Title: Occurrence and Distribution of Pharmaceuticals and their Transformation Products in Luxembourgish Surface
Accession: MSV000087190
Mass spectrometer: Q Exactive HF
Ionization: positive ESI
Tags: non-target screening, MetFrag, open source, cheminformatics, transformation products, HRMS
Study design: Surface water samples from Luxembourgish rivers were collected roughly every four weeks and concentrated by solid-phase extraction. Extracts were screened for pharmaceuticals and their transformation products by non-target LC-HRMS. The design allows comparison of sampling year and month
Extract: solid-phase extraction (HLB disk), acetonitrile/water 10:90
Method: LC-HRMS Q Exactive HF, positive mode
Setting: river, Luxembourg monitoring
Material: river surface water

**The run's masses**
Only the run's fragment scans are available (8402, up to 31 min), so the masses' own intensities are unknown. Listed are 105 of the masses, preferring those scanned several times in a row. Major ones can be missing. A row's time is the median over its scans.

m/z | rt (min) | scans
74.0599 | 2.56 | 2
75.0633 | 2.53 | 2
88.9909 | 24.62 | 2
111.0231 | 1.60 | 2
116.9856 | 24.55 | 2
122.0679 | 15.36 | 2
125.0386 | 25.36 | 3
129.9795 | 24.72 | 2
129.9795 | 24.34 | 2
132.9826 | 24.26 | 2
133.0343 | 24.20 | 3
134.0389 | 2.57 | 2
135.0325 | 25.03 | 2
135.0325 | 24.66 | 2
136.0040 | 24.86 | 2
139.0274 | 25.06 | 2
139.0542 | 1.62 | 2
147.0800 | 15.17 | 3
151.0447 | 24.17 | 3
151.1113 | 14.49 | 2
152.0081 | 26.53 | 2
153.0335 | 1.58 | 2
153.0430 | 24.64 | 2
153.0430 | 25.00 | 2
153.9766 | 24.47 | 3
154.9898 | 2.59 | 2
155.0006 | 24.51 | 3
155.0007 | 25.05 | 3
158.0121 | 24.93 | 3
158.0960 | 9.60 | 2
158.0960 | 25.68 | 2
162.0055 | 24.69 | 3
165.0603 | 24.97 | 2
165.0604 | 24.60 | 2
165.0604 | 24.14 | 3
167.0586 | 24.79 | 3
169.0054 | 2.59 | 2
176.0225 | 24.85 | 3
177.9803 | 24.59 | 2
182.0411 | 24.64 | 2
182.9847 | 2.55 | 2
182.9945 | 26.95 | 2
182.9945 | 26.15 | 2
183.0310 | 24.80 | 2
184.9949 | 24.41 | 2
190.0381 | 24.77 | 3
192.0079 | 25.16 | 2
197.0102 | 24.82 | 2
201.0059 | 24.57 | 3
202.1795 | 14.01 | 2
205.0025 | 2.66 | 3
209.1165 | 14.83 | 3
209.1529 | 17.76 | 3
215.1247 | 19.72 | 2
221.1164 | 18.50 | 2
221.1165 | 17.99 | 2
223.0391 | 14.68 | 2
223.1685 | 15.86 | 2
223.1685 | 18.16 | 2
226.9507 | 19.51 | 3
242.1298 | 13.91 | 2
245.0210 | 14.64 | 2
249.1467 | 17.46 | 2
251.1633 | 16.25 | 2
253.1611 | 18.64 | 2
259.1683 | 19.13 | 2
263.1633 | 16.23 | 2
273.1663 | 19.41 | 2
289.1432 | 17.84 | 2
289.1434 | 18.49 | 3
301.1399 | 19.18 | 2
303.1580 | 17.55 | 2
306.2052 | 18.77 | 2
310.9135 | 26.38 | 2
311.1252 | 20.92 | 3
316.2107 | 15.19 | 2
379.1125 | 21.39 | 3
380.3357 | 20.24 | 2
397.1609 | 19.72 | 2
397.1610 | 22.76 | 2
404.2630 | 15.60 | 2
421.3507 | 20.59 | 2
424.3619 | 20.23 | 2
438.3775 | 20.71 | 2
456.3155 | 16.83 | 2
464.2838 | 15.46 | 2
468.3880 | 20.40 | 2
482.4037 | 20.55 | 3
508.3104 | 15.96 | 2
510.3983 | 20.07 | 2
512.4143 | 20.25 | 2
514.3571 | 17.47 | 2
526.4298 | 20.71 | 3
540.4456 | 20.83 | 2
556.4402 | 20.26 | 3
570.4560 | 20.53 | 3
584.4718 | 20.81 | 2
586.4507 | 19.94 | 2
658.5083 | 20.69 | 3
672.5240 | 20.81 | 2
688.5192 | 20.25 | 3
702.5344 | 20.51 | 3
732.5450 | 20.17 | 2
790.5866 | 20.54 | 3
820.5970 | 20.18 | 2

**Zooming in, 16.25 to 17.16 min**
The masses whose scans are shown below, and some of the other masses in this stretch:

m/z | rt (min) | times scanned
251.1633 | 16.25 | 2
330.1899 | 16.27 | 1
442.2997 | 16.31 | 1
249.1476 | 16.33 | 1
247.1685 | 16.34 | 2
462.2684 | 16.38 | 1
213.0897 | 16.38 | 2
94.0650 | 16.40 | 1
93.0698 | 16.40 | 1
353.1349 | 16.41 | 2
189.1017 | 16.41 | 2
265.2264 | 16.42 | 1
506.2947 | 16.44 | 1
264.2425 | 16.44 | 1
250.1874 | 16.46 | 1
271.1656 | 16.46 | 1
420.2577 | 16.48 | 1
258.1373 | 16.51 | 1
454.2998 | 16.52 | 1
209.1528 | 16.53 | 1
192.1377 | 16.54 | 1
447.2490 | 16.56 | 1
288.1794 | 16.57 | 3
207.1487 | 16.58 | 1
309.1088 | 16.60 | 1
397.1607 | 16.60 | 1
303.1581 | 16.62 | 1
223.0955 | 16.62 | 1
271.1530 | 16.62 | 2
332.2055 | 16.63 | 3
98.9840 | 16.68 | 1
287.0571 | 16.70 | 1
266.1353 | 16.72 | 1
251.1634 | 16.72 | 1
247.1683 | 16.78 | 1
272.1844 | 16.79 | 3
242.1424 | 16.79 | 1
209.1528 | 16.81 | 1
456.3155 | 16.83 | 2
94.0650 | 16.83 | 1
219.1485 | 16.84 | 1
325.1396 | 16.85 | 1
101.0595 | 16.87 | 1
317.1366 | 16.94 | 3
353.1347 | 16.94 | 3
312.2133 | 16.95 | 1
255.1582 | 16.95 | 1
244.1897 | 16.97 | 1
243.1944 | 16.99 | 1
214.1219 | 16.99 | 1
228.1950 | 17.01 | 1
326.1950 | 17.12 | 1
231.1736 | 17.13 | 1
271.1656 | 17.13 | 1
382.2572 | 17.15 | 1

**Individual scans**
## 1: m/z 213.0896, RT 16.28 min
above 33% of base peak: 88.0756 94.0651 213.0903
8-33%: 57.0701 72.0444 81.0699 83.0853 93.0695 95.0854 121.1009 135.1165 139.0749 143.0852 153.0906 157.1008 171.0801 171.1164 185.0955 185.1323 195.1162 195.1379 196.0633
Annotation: Ion formula probably C14H13O2+. A better scan would help confirm this.

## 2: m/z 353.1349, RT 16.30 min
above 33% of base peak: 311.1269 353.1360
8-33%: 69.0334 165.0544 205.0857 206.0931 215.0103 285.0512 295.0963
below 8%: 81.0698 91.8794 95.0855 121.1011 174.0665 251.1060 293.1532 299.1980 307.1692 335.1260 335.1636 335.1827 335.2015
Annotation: Ion formula probably C16H26KO6+. This ion alone may not settle the call.

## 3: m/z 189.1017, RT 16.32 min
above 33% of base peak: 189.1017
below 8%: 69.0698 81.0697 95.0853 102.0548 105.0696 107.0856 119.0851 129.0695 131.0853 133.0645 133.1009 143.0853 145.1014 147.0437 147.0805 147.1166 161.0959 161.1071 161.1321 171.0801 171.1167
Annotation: Ion formula probably C11H13N2O+.

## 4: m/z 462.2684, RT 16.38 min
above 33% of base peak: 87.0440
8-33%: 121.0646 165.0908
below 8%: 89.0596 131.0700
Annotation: Ion formula probably C22H40NO9+. Confidence 0.79.
Structure candidates for C22H36O9 [M+NH4]+, most likely first:
CC(=O)OCCOCCOCCOCCOCCOCCOCCOc1ccccc1: 0.18
other: 0.82
Fragment ions:
165.0908 C10H13O2+
121.0646 C8H9O+
87.0440 C4H7O2+

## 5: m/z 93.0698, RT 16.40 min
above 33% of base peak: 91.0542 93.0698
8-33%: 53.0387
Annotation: The ion is C7H9+.

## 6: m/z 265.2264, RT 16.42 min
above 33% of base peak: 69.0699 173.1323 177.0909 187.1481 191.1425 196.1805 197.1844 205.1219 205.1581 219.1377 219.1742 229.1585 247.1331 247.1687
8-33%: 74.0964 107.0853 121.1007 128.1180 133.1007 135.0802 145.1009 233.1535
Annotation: Fragments with one fitting formula: 135.0802 C9H11O+, 133.1007 C10H13+, 121.1007 C9H13+, 107.0853 C8H11+, 74.0964 C4H12N+, 69.0699 C5H9+.

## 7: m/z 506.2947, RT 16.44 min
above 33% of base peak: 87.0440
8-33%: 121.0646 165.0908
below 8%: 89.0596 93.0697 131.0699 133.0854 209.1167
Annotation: Ion formula probably C24H44NO10+. Confidence 0.86.
Fragment ions:
165.0908 C10H13O2+
121.0646 C8H9O+
87.0440 C4H7O2+

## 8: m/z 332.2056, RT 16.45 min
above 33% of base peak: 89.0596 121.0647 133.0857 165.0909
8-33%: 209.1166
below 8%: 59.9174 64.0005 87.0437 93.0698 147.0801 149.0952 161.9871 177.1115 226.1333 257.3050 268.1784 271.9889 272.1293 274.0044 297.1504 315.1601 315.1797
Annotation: Likely 2-[2-[2-[2-(2-phenoxyethoxy)ethoxy]ethoxy]ethoxy]ethanol, OCCOCCOCCOCCOCCOc1ccccc1 (C16H26O6, [M+NH4]+). Confidence 0.75. Likely class: Phenol ethers.
Structure candidates for C16H26O6 [M+NH4]+, most likely first:
2-[2-[2-[2-(2-phenoxyethoxy)ethoxy]ethoxy]ethoxy]ethanol, OCCOCCOCCOCCOCCOc1ccccc1: 0.75
other: 0.25
Fragment ions:
315.1797 C16H27O6+
177.1115 C8H17O4+ (piece *CCOCCOCCOCCO)
165.0909 C10H13O2+ (piece *CCOCCOc1ccccc1)
147.0801 C10H11O+
133.0857 C6H13O3+ (piece *CCOCCOCCO)
121.0647 C8H9O+ (piece *CCOc1ccccc1)
93.0698 C7H9+
89.0596 C4H9O2+ (piece *CCOCCO)

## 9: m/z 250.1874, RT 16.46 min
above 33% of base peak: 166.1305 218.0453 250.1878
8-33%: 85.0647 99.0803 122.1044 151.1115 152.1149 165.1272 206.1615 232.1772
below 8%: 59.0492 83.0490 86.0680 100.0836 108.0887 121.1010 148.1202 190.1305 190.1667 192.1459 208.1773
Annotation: Ion formula probably C16H25O2+. The selected precursor is its M+1 isotope peak.

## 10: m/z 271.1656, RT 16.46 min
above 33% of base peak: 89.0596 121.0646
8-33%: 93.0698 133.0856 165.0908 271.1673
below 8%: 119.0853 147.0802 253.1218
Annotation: Ion formula probably C16H24NaO2+. This ion alone may not settle the call. Confidence 0.79.
Fragment ions:
271.1673 C16H24NaO2+ precursor
165.0908 C10H13O2+
147.0802 C10H11O+
121.0646 C8H9O+
93.0698 C7H9+

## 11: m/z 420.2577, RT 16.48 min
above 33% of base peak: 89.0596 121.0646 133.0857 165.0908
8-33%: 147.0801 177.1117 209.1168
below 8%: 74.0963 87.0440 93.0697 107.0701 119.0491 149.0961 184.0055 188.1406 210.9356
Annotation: Likely OCCOCCOCCOCCOCCOCCOCCOc1ccccc1 (C20H34O8, [M+NH4]+). Confidence 0.78.
Structure candidates for C20H34O8 [M+NH4]+, most likely first:
OCCOCCOCCOCCOCCOCCOCCOc1ccccc1: 0.78
other: 0.22
Fragment ions:
209.1168 C12H17O3+ (piece *CCOCCOCCOc1ccccc1)
177.1117 C8H17O4+ (piece *CCOCCOCCOCCO)
165.0908 C10H13O2+ (piece *CCOCCOc1ccccc1)
147.0801 C10H11O+
133.0857 C6H13O3+ (piece *CCOCCOCCO)
121.0646 C8H9O+ (piece *CCOc1ccccc1)
93.0697 C7H9+
89.0596 C4H9O2+ (piece *CCOCCO)
87.0440 C4H7O2+

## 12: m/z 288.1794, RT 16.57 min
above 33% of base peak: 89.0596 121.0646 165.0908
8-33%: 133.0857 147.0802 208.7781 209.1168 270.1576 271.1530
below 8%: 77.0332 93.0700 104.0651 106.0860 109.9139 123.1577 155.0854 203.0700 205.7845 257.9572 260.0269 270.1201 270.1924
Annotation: Likely 2-[2-[2-(2-phenoxyethoxy)ethoxy]ethoxy]ethanol, OCCOCCOCCOCCOc1ccccc1 (C14H22O5, [M+NH4]+). Confidence 0.73. Likely class: Phenol ethers.
Structure candidates for C14H22O5 [M+NH4]+, most likely first:
2-[2-[2-(2-phenoxyethoxy)ethoxy]ethoxy]ethanol, OCCOCCOCCOCCOc1ccccc1: 0.73
other: 0.27
Fragment ions:
271.1530 C14H23O5+
209.1168 C12H17O3+ (piece *CCOCCOCCOc1ccccc1)
155.0854 C12H11+
147.0802 C10H11O+
133.0857 C6H13O3+ (piece *CCOCCOCCO)
121.0646 C8H9O+ (piece *CCOc1ccccc1)
93.0700 C7H9+
89.0596 C4H9O2+ (piece *CCOCCO)

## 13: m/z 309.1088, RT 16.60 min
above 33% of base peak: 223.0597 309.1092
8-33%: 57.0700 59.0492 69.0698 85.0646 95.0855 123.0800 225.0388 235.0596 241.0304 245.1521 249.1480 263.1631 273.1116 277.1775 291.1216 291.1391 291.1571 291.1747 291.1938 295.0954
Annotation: Ion formula probably C14H22KO5+. This ion alone may not settle the call.

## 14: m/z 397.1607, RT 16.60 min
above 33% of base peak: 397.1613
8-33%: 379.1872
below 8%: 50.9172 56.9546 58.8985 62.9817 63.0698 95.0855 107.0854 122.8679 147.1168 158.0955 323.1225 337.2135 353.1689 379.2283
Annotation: Ion formula probably C18H30KO7+. This ion alone may not settle the call.

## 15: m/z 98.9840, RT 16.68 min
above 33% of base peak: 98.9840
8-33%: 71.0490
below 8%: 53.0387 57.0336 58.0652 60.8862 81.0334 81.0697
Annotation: Not annotated.

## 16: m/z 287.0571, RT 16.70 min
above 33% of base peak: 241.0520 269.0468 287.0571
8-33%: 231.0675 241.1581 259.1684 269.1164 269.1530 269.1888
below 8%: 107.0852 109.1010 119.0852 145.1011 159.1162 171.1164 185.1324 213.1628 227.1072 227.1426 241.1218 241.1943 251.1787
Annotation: The ion is C15H12ClN2O2+. Confidence 0.99.
Fragment ions:
287.0571 C15H12ClN2O2+ precursor
269.0468 C15H10ClN2O+
241.0520 C14H10ClN2+
231.0675 C13H12ClN2+

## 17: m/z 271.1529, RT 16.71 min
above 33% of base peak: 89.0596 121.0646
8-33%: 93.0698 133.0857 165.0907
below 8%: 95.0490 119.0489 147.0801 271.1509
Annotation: Likely 2-[2-[2-(2-phenoxyethoxy)ethoxy]ethoxy]ethanol, OCCOCCOCCOCCOc1ccccc1 (C14H22O5, [M+H]+). Confidence 0.77. Likely class: Phenol ethers.
Structure candidates for C14H22O5 [M+H]+, most likely first:
2-[2-[2-(2-phenoxyethoxy)ethoxy]ethoxy]ethanol, OCCOCCOCCOCCOc1ccccc1: 0.77
other: 0.23
Fragment ions:
271.1509 C14H23O5+ precursor
165.0907 C10H13O2+ (piece *CCOCCOc1ccccc1)
147.0801 C10H11O+
133.0857 C6H13O3+ (piece *CCOCCOCCO)
121.0646 C8H9O+ (piece *CCOc1ccccc1)
93.0698 C7H9+
89.0596 C4H9O2+ (piece *CCOCCO)

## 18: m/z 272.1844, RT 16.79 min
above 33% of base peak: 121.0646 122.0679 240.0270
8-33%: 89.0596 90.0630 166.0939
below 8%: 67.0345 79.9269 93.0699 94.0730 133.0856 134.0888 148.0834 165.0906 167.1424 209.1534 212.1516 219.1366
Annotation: Fragments with one fitting formula: 89.0596 C4H9O2+. Often a marker: 89.0596 (polyethylene glycol unit); isomers are possible.

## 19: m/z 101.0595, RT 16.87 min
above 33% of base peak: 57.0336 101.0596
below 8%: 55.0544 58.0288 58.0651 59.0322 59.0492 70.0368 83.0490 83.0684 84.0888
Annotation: The ion is C5H9O2+. A better scan would help confirm this. Confidence 0.98.
Structure candidates, most likely first:
3-hydroxyisovaleric acid, CC(C)(O)CC(=O)O as [M+H-H2O]+: 0.27
Acetylacetone, CC(=O)CC(C)=O as [M+H]+: 0.06
CCC(=O)C(C)=O as [M+H]+: 0.04
5-valerolactone, O=C1CCCCO1 as [M+H]+: 0.03
other: 0.60
Fragment ions:
101.0596 C5H9O2+ precursor
83.0490 C5H7O+
59.0492 C3H7O+
57.0336 C3H5O+
55.0544 C4H7+

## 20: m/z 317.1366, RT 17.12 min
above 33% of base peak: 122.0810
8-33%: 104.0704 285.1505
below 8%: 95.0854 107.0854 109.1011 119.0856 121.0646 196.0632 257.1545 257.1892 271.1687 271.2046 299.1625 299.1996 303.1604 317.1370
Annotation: Fragments with one fitting formula: 122.0810 C4H12NO3+, 104.0704 C4H10NO2+.

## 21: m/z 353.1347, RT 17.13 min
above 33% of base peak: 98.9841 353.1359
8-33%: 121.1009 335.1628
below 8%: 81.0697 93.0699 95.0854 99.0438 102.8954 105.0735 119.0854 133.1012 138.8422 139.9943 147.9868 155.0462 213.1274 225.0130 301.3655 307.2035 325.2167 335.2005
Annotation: [M+K]+ of C16H26O6; best candidate, uncertain: 2-[2-[2-[2-(2-phenoxyethoxy)ethoxy]ethoxy]ethoxy]ethanol, OCCOCCOCCOCCOCCOc1ccccc1. This ion alone may not settle the call. Confidence 0.54.
Fragment ions:
353.1359 C16H26KO6+ precursor
213.1274 C15H17O+
155.0462 C6H12KO2+
133.1012 C10H13+
121.1009 C9H13+
119.0854 C9H11+
99.0438 C5H7O2+
98.9841 C2H4KO2+
95.0854 C7H11+
93.0699 C7H9+
81.0697 C6H9+

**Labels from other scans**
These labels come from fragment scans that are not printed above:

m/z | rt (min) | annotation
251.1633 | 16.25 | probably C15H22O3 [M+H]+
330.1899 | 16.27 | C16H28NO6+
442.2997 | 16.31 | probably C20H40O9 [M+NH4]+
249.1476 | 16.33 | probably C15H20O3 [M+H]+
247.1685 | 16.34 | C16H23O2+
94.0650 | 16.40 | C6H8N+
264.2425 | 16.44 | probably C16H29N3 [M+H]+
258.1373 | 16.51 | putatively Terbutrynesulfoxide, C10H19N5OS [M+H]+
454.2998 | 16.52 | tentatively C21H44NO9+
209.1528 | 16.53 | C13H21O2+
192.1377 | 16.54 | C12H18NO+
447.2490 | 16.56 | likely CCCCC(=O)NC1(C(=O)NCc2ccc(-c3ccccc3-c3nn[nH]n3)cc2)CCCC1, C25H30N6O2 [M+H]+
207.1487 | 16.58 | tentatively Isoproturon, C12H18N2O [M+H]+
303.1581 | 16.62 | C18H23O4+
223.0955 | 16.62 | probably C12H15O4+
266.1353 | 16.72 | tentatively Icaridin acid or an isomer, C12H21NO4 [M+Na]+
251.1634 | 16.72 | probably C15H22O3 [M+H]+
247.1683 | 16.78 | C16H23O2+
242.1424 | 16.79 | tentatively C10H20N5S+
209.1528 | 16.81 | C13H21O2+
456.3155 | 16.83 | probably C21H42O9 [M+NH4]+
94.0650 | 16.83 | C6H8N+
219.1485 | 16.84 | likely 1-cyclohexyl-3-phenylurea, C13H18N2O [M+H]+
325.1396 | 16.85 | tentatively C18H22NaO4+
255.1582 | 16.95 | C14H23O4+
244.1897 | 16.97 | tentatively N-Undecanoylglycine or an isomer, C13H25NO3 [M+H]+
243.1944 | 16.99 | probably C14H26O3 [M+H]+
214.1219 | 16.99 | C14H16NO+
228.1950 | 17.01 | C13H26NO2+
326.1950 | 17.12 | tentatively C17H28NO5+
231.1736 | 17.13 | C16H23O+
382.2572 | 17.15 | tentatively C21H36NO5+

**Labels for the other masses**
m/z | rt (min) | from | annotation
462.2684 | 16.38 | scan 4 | tentatively C22H40NO9+
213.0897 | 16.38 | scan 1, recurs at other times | tentatively C14H13O2+ (perhaps background, or a peak's tail)
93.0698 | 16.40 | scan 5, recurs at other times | probably C7H9+ (perhaps background, or a peak's tail)
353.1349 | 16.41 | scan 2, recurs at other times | tentatively C16H26KO6+ (perhaps background, or a peak's tail)
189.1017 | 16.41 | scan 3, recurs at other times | tentatively C11H13N2O+ (perhaps background, or a peak's tail)
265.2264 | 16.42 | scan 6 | unknown
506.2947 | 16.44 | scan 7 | tentatively C24H44NO10+
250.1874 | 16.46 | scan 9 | perhaps an isotope peak of C16H25O2+
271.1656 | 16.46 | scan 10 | tentatively C16H24NaO2+
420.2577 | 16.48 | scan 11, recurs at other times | likely OCCOCCOCCOCCOCCOCCOCCOc1ccccc1, C20H34O8 [M+NH4]+, usually a lab contaminant (perhaps background, or a peak's tail)
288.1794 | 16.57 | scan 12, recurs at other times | likely 2-[2-[2-(2-phenoxyethoxy)ethoxy]ethoxy]ethanol, C14H22O5 [M+NH4]+, usually a lab contaminant (perhaps background, or a peak's tail)
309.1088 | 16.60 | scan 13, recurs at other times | tentatively C14H22KO5+ (perhaps background, or a peak's tail)
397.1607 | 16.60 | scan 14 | tentatively C18H30KO7+
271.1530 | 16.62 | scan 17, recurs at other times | likely 2-[2-[2-(2-phenoxyethoxy)ethoxy]ethoxy]ethanol, C14H22O5 [M+H]+, usually a lab contaminant (perhaps background, or a peak's tail)
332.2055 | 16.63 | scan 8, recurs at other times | likely 2-[2-[2-[2-(2-phenoxyethoxy)ethoxy]ethoxy]ethoxy]ethanol, C16H26O6 [M+NH4]+, usually a lab contaminant (perhaps background, or a peak's tail)
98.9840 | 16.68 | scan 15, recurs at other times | unknown (perhaps background, or a peak's tail)
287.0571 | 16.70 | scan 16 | C15H12ClN2O2+
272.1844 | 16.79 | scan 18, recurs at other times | unknown (perhaps background, or a peak's tail)
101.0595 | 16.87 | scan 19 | probably C5H9O2+
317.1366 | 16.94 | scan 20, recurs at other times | unknown (perhaps background, or a peak's tail)
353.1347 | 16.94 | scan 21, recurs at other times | tentatively 2-[2-[2-[2-(2-phenoxyethoxy)ethoxy]ethoxy]ethoxy]ethanol, C16H26O6 [M+K]+, usually a lab contaminant (perhaps background, or a peak's tail)
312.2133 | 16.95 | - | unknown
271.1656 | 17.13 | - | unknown